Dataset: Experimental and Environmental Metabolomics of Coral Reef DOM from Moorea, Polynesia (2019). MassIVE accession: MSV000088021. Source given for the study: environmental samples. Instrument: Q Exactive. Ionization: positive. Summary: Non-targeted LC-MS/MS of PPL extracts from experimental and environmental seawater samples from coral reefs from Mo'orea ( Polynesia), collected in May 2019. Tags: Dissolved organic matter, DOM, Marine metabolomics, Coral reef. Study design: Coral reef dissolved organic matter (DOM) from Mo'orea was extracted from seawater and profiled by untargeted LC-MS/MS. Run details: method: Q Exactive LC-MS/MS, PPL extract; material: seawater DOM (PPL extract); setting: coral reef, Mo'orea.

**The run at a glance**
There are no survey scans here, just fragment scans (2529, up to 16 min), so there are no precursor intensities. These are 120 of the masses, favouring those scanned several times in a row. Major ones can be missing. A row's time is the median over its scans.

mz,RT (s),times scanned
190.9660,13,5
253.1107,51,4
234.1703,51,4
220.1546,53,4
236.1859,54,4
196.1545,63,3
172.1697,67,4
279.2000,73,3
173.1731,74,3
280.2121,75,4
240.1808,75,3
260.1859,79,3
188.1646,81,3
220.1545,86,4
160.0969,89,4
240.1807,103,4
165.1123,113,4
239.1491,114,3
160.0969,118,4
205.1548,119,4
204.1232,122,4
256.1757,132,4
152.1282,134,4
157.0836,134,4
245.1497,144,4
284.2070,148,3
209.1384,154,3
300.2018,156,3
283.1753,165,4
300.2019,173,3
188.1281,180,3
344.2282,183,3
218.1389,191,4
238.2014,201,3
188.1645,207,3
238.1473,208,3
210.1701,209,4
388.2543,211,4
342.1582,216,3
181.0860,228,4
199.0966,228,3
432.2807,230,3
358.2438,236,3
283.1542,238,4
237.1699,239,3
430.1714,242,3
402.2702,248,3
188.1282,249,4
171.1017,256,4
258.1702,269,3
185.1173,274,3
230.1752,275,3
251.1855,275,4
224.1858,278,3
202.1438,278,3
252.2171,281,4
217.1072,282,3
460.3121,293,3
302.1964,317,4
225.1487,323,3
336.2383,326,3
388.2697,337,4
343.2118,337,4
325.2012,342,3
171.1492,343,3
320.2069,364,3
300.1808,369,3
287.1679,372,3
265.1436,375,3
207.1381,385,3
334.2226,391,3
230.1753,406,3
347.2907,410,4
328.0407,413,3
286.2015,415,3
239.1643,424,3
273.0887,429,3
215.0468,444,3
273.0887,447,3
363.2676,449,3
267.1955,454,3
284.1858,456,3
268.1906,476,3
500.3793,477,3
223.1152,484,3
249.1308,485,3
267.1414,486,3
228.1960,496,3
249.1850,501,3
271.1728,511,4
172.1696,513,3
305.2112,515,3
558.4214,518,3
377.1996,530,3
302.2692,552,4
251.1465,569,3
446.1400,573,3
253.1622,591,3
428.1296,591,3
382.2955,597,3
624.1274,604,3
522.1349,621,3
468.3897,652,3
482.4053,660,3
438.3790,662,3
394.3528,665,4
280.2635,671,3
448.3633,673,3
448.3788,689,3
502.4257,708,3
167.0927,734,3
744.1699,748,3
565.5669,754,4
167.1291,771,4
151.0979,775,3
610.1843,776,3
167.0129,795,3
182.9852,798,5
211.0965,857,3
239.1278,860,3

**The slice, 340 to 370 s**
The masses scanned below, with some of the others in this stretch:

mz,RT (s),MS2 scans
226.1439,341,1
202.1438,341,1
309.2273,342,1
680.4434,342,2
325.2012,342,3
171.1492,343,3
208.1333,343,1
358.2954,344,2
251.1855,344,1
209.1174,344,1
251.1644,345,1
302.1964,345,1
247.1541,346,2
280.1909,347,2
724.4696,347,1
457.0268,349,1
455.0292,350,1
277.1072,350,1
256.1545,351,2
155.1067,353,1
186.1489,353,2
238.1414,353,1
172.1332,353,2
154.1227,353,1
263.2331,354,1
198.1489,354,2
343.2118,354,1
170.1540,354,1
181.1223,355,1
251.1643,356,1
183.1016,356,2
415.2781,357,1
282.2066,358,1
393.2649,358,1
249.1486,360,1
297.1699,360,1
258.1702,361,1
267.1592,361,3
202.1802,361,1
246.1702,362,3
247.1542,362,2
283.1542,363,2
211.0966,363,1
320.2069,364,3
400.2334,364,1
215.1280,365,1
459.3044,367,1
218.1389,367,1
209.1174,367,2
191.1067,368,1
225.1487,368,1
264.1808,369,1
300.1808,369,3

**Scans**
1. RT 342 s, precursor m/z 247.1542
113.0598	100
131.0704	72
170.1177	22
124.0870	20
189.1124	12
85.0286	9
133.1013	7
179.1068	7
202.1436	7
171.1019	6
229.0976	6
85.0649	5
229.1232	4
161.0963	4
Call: Composition C12H23O5+; not identified further.
Peak assignments: 85.0286 C4H5O2+; 85.0649 C5H9O+; 113.0598 C6H9O2+; 131.0704 C6H11O3+; 133.1013 C10H13+; 161.0963 C11H13O+; 171.1019 C9H15O3+ loss of C3H8O2; 179.1068 C11H15O2+; 189.1124 C9H17O4+ loss of C3H6O

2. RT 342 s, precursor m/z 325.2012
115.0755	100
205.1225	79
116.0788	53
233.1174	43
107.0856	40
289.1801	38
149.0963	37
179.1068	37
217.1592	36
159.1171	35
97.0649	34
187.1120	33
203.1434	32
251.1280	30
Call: Mass differences fit 2 H2O to 289.1801. Small ions: 159.1171 C12H15+, 149.0963 C10H13O+, 115.0755 C6H11O2+, 107.0856 C8H11+, 97.0649 C6H9O+.

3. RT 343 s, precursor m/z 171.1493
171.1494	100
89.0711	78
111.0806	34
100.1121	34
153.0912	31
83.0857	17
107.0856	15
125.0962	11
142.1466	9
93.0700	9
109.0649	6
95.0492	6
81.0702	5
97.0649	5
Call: Likely formula C9H18N2O ([M+H]+, ion C9H19N2O+).
Peak assignments: 81.0702 C6H9+ loss of C3H10N2O; 83.0857 C6H11+ loss of C3H8N2O; 89.0711 C3H9N2O+ loss of C6H10; 93.0700 C7H9+; 97.0649 C6H9O+ loss of C3H10N2; 100.1121 C6H14N+ loss of C3H5NO; 107.0856 C8H11+; 111.0806 C7H11O+ loss of C2H8N2; 125.0962 C8H13O+ loss of CH6N2; 171.1494 C9H19N2O+ precursor

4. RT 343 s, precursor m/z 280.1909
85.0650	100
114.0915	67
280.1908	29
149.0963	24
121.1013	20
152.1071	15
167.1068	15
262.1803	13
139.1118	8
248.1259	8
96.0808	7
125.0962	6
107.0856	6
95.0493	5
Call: Composition C16H26NO3+; not identified further.
Peak assignments: 85.0650 C5H9O+; 95.0493 C6H7O+; 96.0808 C6H10N+; 107.0856 C8H11+; 114.0915 C6H12NO+; 125.0962 C8H13O+; 139.1118 C9H15O+; 149.0963 C10H13O+; 152.1071 C9H14NO+; 167.1068 C10H15O2+; 262.1803 C16H24NO2+ loss of H2O; 280.1908 C16H26NO3+ precursor

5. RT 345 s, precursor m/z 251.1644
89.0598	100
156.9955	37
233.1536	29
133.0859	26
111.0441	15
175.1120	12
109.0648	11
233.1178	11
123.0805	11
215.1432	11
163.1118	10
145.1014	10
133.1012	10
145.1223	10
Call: Likely formula C15H22O3 ([M+H]+, ion C15H23O3+).
Peak assignments: 109.0648 C7H9O+; 111.0441 C6H7O2+; 123.0805 C8H11O+; 133.1012 C10H13+; 145.1014 C11H13+; 145.1223 C8H17O2+; 163.1118 C11H15O+ loss of C4H8O2; 175.1120 C12H15O+ loss of C3H8O2; 215.1432 C15H19O+ loss of 2 H2O; 233.1536 C15H21O2+ loss of H2O

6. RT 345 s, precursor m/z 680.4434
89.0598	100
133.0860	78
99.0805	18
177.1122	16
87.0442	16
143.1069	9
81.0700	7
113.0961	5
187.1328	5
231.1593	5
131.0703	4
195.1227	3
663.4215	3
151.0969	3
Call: [M+NH4]+ of C30H62O15; a weak lead is OCCOCCOCCOCCOCCOCCOCCCCOCCOCCOCCOCCOCCOCCOCCO or something close to it. Likely class: Organooxygen compounds.
Peak assignments: 81.0700 C6H9+; 87.0442 C4H7O2+; 89.0598 C4H9O2+; 99.0805 C6H11O+; 113.0961 C7H13O+; 133.0860 C6H13O3+; 143.1069 C8H15O2+; 177.1122 C8H17O4+; 187.1328 C10H19O3+; 231.1593 C12H23O4+

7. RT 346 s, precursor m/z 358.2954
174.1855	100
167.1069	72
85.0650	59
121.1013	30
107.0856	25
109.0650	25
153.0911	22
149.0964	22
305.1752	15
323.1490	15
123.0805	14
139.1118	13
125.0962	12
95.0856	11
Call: Candidate ion formulas, none certain: C20H40NO4+ 0.85. Assuming C20H40NO4+: assigned product ions: 174.1855 C10H24NO+, 167.1069 C10H15O2+, 153.0911 C9H13O2+, 149.0964 C10H13O+, 139.1118 C9H15O+, 125.0962 C8H13O+, 123.0805 C8H11O+, 109.0650 C7H9O+, 107.0856 C8H11+, 95.0856 C7H11+, 85.0650 C5H9O+.

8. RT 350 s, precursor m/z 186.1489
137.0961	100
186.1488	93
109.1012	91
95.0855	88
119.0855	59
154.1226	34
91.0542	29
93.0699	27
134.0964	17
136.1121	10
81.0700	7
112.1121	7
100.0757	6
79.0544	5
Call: Level 3: related to the [M+H]+ ion of gabapentin, NCC1(CC(=O)O)CCCCC1, with +CH2 (+14.0157 Da). Likely C10H19NO2, observed as [M+H]+. The link is tentative.
Peak assignments: 79.0544 C6H7+; 81.0700 C6H9+; 91.0542 C7H7+; 93.0699 C7H9+; 95.0855 C7H11+ loss of C3H9NO2; 109.1012 C8H13+ loss of C2H7NO2; 112.1121 C7H14N+ loss of C3H6O2; 119.0855 C9H11+; 136.1121 C9H14N+; 137.0961 C9H13O+; 154.1226 C9H16NO+ loss of CH4O; 186.1488 C10H20NO2+ precursor

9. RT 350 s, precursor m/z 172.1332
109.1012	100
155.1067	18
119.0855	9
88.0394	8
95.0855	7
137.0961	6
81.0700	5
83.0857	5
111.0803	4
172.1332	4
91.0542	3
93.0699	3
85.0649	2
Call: Likely formula C9H14O2 ([M+NH4]+, ion C9H18NO2+).
Peak assignments: 81.0700 C6H9+ loss of C3H9NO2; 83.0857 C6H11+ loss of C3H7NO2; 95.0855 C7H11+ loss of C2H7NO2; 109.1012 C8H13+ loss of CH5NO2; 111.0803 C7H11O+ loss of C2H7NO; 119.0855 C9H11+ loss of 2 H2O + NH3; 137.0961 C9H13O+ loss of H2O + NH3; 155.1067 C9H15O2+ loss of NH3; 172.1332 C9H18NO2+ precursor

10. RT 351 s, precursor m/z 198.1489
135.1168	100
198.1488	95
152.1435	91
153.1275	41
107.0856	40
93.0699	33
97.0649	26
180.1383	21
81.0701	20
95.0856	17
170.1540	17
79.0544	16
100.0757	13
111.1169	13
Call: Composition C11H20NO2+; not identified further.
Peak assignments: 79.0544 C6H7+; 81.0701 C6H9+; 93.0699 C7H9+; 95.0856 C7H11+; 97.0649 C6H9O+; 100.0757 C5H10NO+ loss of C6H10O; 107.0856 C8H11+ loss of C3H9NO2; 111.1169 C8H15+ loss of C3H5NO2; 135.1168 C10H15+ loss of CH5NO2; 152.1435 C10H18N+ loss of CH2O2; 153.1275 C10H17O+ loss of CH3NO; 170.1540 C10H20NO+ loss of CO; 180.1383 C11H18NO+ loss of H2O; 198.1488 C11H20NO2+ precursor

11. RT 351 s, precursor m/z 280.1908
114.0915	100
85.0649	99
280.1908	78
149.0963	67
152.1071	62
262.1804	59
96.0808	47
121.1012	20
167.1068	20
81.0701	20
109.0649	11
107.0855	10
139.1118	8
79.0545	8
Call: Composition C16H26NO3+; not identified further.
Peak assignments: 79.0545 C6H7+; 81.0701 C6H9+; 85.0649 C5H9O+; 96.0808 C6H10N+; 107.0855 C8H11+; 109.0649 C7H9O+; 114.0915 C6H12NO+; 139.1118 C9H15O+; 149.0963 C10H13O+; 152.1071 C9H14NO+; 167.1068 C10H15O2+; 262.1804 C16H24NO2+ loss of H2O; 280.1908 C16H26NO3+ precursor

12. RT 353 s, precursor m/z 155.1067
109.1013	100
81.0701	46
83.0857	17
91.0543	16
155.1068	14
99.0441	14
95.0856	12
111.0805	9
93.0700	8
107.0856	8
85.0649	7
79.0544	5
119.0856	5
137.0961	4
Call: Composition C9H15O2+; not identified further.
Peak assignments: 79.0544 C6H7+ loss of C3H8O2; 81.0701 C6H9+ loss of C3H6O2; 83.0857 C6H11+ loss of C3H4O2; 85.0649 C5H9O+ loss of C4H6O; 91.0543 C7H7+; 93.0700 C7H9+ loss of C2H6O2; 95.0856 C7H11+ loss of C2H4O2; 99.0441 C5H7O2+ loss of C4H8; 107.0856 C8H11+ loss of CH4O2; 109.1013 C8H13+ loss of CH2O2; 111.0805 C7H11O+ loss of C2H4O; 119.0856 C9H11+ loss of 2 H2O; 137.0961 C9H13O+ loss of H2O; 155.1068 C9H15O2+ precursor

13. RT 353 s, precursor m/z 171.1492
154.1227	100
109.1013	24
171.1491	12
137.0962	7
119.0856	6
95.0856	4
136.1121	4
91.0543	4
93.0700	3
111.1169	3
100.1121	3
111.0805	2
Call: Likely formula C9H18N2O ([M+H]+, ion C9H19N2O+).
Possible structures for C9H18N2O [M+H]+ (probability): 2-[1-(aminomethyl)cyclohexyl]acetamide, NCC1(CC(N)=O)CCCCC1 (18%); 7-(3-aminopropyl)azepan-2-one, NCCCC1CCCCC(=O)N1 (3%); something else (79%)
Peak assignments: 95.0856 C7H11+ loss of C2H8N2O; 109.1013 C8H13+ loss of CH6N2O; 136.1121 C9H14N+ loss of H2O + NH3; 154.1227 C9H16NO+ loss of NH3; 171.1491 C9H19N2O+ precursor

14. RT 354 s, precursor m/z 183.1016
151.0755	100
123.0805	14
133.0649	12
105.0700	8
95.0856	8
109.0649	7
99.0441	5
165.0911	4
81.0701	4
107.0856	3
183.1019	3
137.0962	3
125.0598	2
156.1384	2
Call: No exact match. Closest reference: Ginkgotoxin, COCc1c(CO)cnc(C)c1O ([M+H]+ 184.0968), shifted by -0.9952 (+CH -N). That gives C10H14O3 ([M+H]+). Treat the relationship as a lead only.
Peak assignments: 81.0701 C6H9+; 95.0856 C7H11+ loss of C3H4O3; 105.0700 C8H9+ loss of C2H6O3; 123.0805 C8H11O+ loss of C2H4O2; 133.0649 C9H9O+; 151.0755 C9H11O2+ loss of CH4O; 183.1019 C10H15O3+ precursor

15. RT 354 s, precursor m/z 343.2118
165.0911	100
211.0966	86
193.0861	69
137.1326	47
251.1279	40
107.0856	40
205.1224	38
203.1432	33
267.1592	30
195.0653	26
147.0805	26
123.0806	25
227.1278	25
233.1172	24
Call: Likely formula C18H30O6 ([M+H]+, ion C18H31O6+).
Peak assignments: 107.0856 C8H11+; 123.0806 C8H11O+; 137.1326 C10H17+; 147.0805 C10H11O+; 165.0911 C10H13O2+; 211.0966 C11H15O4+; 227.1278 C12H19O4+; 267.1592 C15H23O4+ loss of C3H8O2

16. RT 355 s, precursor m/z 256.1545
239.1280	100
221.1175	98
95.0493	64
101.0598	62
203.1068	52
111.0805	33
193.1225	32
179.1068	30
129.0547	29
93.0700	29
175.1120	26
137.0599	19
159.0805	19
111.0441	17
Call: Composition C13H22NO4+; not identified further.
Peak assignments: 93.0700 C7H9+; 95.0493 C6H7O+; 101.0598 C5H9O2+; 111.0441 C6H7O2+; 111.0805 C7H11O+; 129.0547 C6H9O3+; 137.0599 C8H9O2+; 159.0805 C11H11O+; 175.1120 C12H15O+; 179.1068 C11H15O2+ loss of C2H7NO2; 193.1225 C12H17O2+ loss of CH5NO2; 203.1068 C13H15O2+ loss of 2 H2O + NH3; 221.1175 C13H17O3+ loss of H2O + NH3; 239.1280 C13H19O4+ loss of NH3

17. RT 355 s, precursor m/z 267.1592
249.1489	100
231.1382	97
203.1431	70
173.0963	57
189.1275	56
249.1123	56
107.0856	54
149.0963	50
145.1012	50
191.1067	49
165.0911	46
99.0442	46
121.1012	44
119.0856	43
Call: Composition C15H23O4+; not identified further.
Peak assignments: 99.0442 C5H7O2+; 107.0856 C8H11+; 119.0856 C9H11+; 145.1012 C11H13+; 149.0963 C10H13O+; 165.0911 C10H13O2+; 173.0963 C12H13O+; 189.1275 C13H17O+ loss of C2H6O3; 191.1067 C12H15O2+ loss of C3H8O2; 203.1431 C14H19O+ loss of CH2O2 + H2O; 231.1382 C15H19O2+ loss of 2 H2O; 249.1489 C15H21O3+ loss of H2O

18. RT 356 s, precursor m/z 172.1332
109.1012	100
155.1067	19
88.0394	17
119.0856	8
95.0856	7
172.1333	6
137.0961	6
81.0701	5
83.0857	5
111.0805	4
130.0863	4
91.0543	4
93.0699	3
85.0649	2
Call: Likely formula C9H14O2 ([M+NH4]+, ion C9H18NO2+).
Peak assignments: 81.0701 C6H9+ loss of C3H9NO2; 83.0857 C6H11+ loss of C3H7NO2; 95.0856 C7H11+ loss of C2H7NO2; 109.1012 C8H13+ loss of CH5NO2; 111.0805 C7H11O+ loss of C2H7NO; 119.0856 C9H11+ loss of 2 H2O + NH3; 137.0961 C9H13O+ loss of H2O + NH3; 155.1067 C9H15O2+ loss of NH3; 172.1333 C9H18NO2+ precursor

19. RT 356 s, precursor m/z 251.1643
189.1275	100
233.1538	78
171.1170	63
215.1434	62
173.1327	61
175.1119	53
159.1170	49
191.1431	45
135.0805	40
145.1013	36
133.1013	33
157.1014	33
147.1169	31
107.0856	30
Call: Likely formula C15H22O3 ([M+H]+, ion C15H23O3+).
Peak assignments: 107.0856 C8H11+; 133.1013 C10H13+; 135.0805 C9H11O+; 145.1013 C11H13+; 147.1169 C11H15+; 157.1014 C12H13+; 159.1170 C12H15+ loss of C3H8O3; 171.1170 C13H15+; 173.1327 C13H17+ loss of C2H6O3; 175.1119 C12H15O+ loss of C3H8O2; 189.1275 C13H17O+ loss of C2H6O2; 191.1431 C13H19O+ loss of C2H4O2; 215.1434 C15H19O+ loss of 2 H2O; 233.1538 C15H21O2+ loss of H2O

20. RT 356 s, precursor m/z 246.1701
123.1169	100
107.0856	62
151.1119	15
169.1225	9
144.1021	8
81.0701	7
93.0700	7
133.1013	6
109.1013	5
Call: Composition C12H24NO4+; not identified further. Likely class: Prenol lipids.
Peak assignments: 81.0701 C6H9+; 93.0700 C7H9+; 107.0856 C8H11+; 109.1013 C8H13+; 123.1169 C9H15+; 133.1013 C10H13+; 151.1119 C10H15O+; 169.1225 C10H17O2+ loss of C2H7NO2

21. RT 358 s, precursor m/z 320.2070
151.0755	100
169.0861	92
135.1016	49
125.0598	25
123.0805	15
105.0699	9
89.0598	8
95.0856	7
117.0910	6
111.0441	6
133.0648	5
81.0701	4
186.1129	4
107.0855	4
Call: Likely formula C15H26O6 ([M+NH4]+, ion C15H30NO6+).
Peak assignments: 81.0701 C6H9+; 89.0598 C4H9O2+; 95.0856 C7H11+; 105.0699 C8H9+; 107.0855 C8H11+; 111.0441 C6H7O2+; 117.0910 C6H13O2+; 123.0805 C8H11O+; 125.0598 C7H9O2+; 133.0648 C9H9O+; 135.1016 C6H15O3+; 151.0755 C9H11O2+; 169.0861 C9H13O3+; 186.1129 C9H16NO3+

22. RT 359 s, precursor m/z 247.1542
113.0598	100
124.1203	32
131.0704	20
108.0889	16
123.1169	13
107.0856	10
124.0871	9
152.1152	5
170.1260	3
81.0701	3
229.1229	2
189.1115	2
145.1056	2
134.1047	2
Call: Likely formula C12H22O5 ([M+H]+, ion C12H23O5+).
Peak assignments: 107.0856 C8H11+; 113.0598 C6H9O2+; 123.1169 C9H15+; 131.0704 C6H11O3+

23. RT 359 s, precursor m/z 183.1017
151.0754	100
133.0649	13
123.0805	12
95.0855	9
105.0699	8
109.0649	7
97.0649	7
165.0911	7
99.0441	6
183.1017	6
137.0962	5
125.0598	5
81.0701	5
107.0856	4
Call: Composition C10H15O3+; not identified further.
Peak assignments: 81.0701 C6H9+; 95.0855 C7H11+ loss of C3H4O3; 97.0649 C6H9O+ loss of C4H6O2; 99.0441 C5H7O2+ loss of C5H8O; 105.0699 C8H9+ loss of C2H6O3; 107.0856 C8H11+ loss of C2H4O3; 109.0649 C7H9O+ loss of C3H6O2; 123.0805 C8H11O+ loss of C2H4O2; 125.0598 C7H9O2+ loss of C3H6O; 133.0649 C9H9O+; 137.0962 C9H13O+ loss of CH2O2; 151.0754 C9H11O2+ loss of CH4O; 165.0911 C10H13O2+ loss of H2O; 183.1017 C10H15O3+ precursor

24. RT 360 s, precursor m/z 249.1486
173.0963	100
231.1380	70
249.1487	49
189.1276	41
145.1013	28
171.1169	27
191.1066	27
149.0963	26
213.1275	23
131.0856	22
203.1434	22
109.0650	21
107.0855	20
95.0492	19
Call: Composition C15H21O3+; not identified further. Likely class: Prenol lipids.
Peak assignments: 95.0492 C6H7O+; 107.0855 C8H11+; 109.0650 C7H9O+; 131.0856 C10H11+; 145.1013 C11H13+; 149.0963 C10H13O+; 171.1169 C13H15+ loss of C2H6O3; 173.0963 C12H13O+ loss of C3H8O2; 189.1276 C13H17O+ loss of C2H4O2; 191.1066 C12H15O2+ loss of C3H6O; 203.1434 C14H19O+ loss of CH2O2; 213.1275 C15H17O+ loss of 2 H2O; 231.1380 C15H19O2+ loss of H2O; 249.1487 C15H21O3+ precursor

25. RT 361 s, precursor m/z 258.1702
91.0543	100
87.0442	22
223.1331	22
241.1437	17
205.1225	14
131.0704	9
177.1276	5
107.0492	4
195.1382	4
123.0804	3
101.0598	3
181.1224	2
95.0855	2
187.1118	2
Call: Composition C13H24NO4+; not identified further.
Peak assignments: 87.0442 C4H7O2+; 91.0543 C7H7+; 107.0492 C7H7O+; 131.0704 C6H11O3+; 177.1276 C12H17O+; 205.1225 C13H17O2+ loss of 2 H2O + NH3; 223.1331 C13H19O3+ loss of H2O + NH3; 241.1437 C13H21O4+ loss of NH3

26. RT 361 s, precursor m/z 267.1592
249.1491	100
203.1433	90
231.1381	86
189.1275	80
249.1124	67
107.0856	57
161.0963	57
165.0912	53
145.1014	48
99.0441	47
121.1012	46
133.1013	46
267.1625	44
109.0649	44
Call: Composition C15H23O4+; not identified further. Likely class: Prenol lipids.
Peak assignments: 99.0441 C5H7O2+; 107.0856 C8H11+; 109.0649 C7H9O+; 133.1013 C10H13+; 145.1014 C11H13+; 161.0963 C11H13O+; 165.0912 C10H13O2+; 189.1275 C13H17O+ loss of C2H6O3; 203.1433 C14H19O+ loss of CH2O2 + H2O; 231.1381 C15H19O2+ loss of 2 H2O; 249.1491 C15H21O3+ loss of H2O

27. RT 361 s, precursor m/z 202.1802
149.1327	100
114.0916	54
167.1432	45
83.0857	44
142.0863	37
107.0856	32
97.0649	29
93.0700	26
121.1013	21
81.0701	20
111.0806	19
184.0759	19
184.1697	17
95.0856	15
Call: Composition C11H24NO2+; not identified further.
Peak assignments: 81.0701 C6H9+; 83.0857 C6H11+; 93.0700 C7H9+; 95.0856 C7H11+; 97.0649 C6H9O+; 107.0856 C8H11+; 111.0806 C7H11O+; 114.0916 C6H12NO+ loss of C5H12O; 149.1327 C11H17+ loss of 2 H2O + NH3; 167.1432 C11H19O+ loss of H2O + NH3; 184.1697 C11H22NO+ loss of H2O

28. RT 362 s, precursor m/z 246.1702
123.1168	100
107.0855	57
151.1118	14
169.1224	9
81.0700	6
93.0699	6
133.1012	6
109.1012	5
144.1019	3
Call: Composition C12H24NO4+; not identified further.
Peak assignments: 81.0700 C6H9+; 93.0699 C7H9+; 107.0855 C8H11+; 109.1012 C8H13+; 123.1168 C9H15+; 133.1012 C10H13+; 151.1118 C10H15O+; 169.1224 C10H17O2+ loss of C2H7NO2

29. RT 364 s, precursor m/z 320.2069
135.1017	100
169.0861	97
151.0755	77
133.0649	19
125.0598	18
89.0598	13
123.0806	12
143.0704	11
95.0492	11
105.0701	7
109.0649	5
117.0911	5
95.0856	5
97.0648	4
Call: Composition C15H30NO6+; not identified further.
Peak assignments: 89.0598 C4H9O2+; 95.0492 C6H7O+; 95.0856 C7H11+; 97.0648 C6H9O+; 105.0701 C8H9+; 109.0649 C7H9O+; 117.0911 C6H13O2+; 123.0806 C8H11O+; 125.0598 C7H9O2+; 133.0649 C9H9O+; 135.1017 C6H15O3+; 143.0704 C7H11O3+; 151.0755 C9H11O2+; 169.0861 C9H13O3+

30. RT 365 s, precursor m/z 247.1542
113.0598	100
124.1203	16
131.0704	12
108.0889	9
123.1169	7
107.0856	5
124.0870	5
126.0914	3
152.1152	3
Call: Likely formula C12H22O5 ([M+H]+, ion C12H23O5+).
Peak assignments: 107.0856 C8H11+; 113.0598 C6H9O2+; 123.1169 C9H15+; 131.0704 C6H11O3+

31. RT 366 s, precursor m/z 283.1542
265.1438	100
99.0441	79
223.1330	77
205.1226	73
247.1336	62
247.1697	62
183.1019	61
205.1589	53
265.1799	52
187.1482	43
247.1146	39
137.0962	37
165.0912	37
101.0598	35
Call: Composition C15H23O5+; not identified further.
Peak assignments: 99.0441 C5H7O2+; 101.0598 C5H9O2+; 137.0962 C9H13O+; 165.0912 C10H13O2+; 183.1019 C10H15O3+; 187.1482 C14H19+ loss of CH4O5; 205.1226 C13H17O2+ loss of C2H6O3; 205.1589 C14H21O+ loss of CH2O4; 223.1330 C13H19O3+ loss of C2H4O2; 247.1336 C15H19O3+ loss of 2 H2O; 265.1438 C15H21O4+ loss of H2O

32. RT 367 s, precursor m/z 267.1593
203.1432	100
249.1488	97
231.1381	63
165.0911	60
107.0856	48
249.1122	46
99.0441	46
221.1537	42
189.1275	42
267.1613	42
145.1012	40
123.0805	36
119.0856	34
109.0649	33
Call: Composition C15H23O4+; not identified further. Likely class: Prenol lipids.
Peak assignments: 99.0441 C5H7O2+; 107.0856 C8H11+; 109.0649 C7H9O+; 119.0856 C9H11+; 123.0805 C8H11O+; 145.1012 C11H13+; 165.0911 C10H13O2+; 189.1275 C13H17O+ loss of C2H6O3; 203.1432 C14H19O+ loss of CH2O2 + H2O; 221.1537 C14H21O2+ loss of CH2O2; 231.1381 C15H19O2+ loss of 2 H2O; 249.1488 C15H21O3+ loss of H2O; 267.1613 C15H23O4+ precursor

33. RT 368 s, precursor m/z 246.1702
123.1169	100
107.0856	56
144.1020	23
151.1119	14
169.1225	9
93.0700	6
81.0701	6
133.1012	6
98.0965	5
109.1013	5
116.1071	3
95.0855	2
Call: Composition C12H24NO4+; not identified further.
Peak assignments: 81.0701 C6H9+; 93.0700 C7H9+; 107.0856 C8H11+; 109.1013 C8H13+; 123.1169 C9H15+; 133.1012 C10H13+; 151.1119 C10H15O+; 169.1225 C10H17O2+ loss of C2H7NO2

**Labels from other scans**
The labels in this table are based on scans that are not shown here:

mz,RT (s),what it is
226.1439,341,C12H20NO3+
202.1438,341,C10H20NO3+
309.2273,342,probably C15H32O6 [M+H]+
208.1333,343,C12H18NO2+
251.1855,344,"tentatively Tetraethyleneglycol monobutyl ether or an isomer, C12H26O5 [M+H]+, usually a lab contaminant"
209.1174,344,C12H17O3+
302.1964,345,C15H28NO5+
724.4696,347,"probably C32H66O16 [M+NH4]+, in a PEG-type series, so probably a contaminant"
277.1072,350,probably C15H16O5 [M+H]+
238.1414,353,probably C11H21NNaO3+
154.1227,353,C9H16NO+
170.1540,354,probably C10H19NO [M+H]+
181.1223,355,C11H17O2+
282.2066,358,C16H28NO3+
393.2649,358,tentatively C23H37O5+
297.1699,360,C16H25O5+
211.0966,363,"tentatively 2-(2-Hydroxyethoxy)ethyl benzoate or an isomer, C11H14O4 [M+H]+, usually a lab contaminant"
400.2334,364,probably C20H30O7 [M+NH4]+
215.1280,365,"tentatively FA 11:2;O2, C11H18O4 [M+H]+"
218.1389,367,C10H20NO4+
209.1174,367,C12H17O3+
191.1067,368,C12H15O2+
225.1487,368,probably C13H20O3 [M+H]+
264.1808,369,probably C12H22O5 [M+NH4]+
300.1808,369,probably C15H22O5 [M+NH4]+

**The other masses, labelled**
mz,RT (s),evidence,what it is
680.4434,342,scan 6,"tentatively OCCOCCOCCOCCOCCOCCOCCCCOCCOCCOCCOCCOCCOCCOCCO or an isomer, C30H62O15 [M+NH4]+, usually a lab contaminant"
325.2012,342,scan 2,unknown
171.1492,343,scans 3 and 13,probably C9H18N2O [M+H]+
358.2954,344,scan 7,unknown
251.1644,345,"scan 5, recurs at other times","probably C15H22O3 [M+H]+ (perhaps background, or a peak's tail)"
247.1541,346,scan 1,C12H23O5+
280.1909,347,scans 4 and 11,C16H26NO3+
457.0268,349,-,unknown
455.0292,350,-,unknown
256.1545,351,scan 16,C13H22NO4+
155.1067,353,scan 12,C9H15O2+
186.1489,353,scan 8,probably C10H19NO2 [M+H]+
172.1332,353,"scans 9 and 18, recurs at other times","probably C9H14O2 [M+NH4]+ (perhaps background, or a peak's tail)"
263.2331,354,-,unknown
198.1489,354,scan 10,C11H20NO2+
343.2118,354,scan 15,probably C18H30O6 [M+H]+
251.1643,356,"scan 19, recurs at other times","probably C15H22O3 [M+H]+ (perhaps background, or a peak's tail)"
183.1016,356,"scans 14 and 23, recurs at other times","probably C10H14O3 [M+H]+ (perhaps background, or a peak's tail)"
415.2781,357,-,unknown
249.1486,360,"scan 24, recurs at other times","C15H21O3+ (perhaps background, or a peak's tail)"
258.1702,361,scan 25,C13H24NO4+
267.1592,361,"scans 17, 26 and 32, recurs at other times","C15H23O4+ (perhaps background, or a peak's tail)"
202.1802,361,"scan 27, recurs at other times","C11H24NO2+ (perhaps background, or a peak's tail)"
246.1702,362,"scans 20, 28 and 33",C12H24NO4+
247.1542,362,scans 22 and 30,probably C12H22O5 [M+H]+
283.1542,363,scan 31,C15H23O5+
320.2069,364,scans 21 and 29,probably C15H26O6 [M+NH4]+
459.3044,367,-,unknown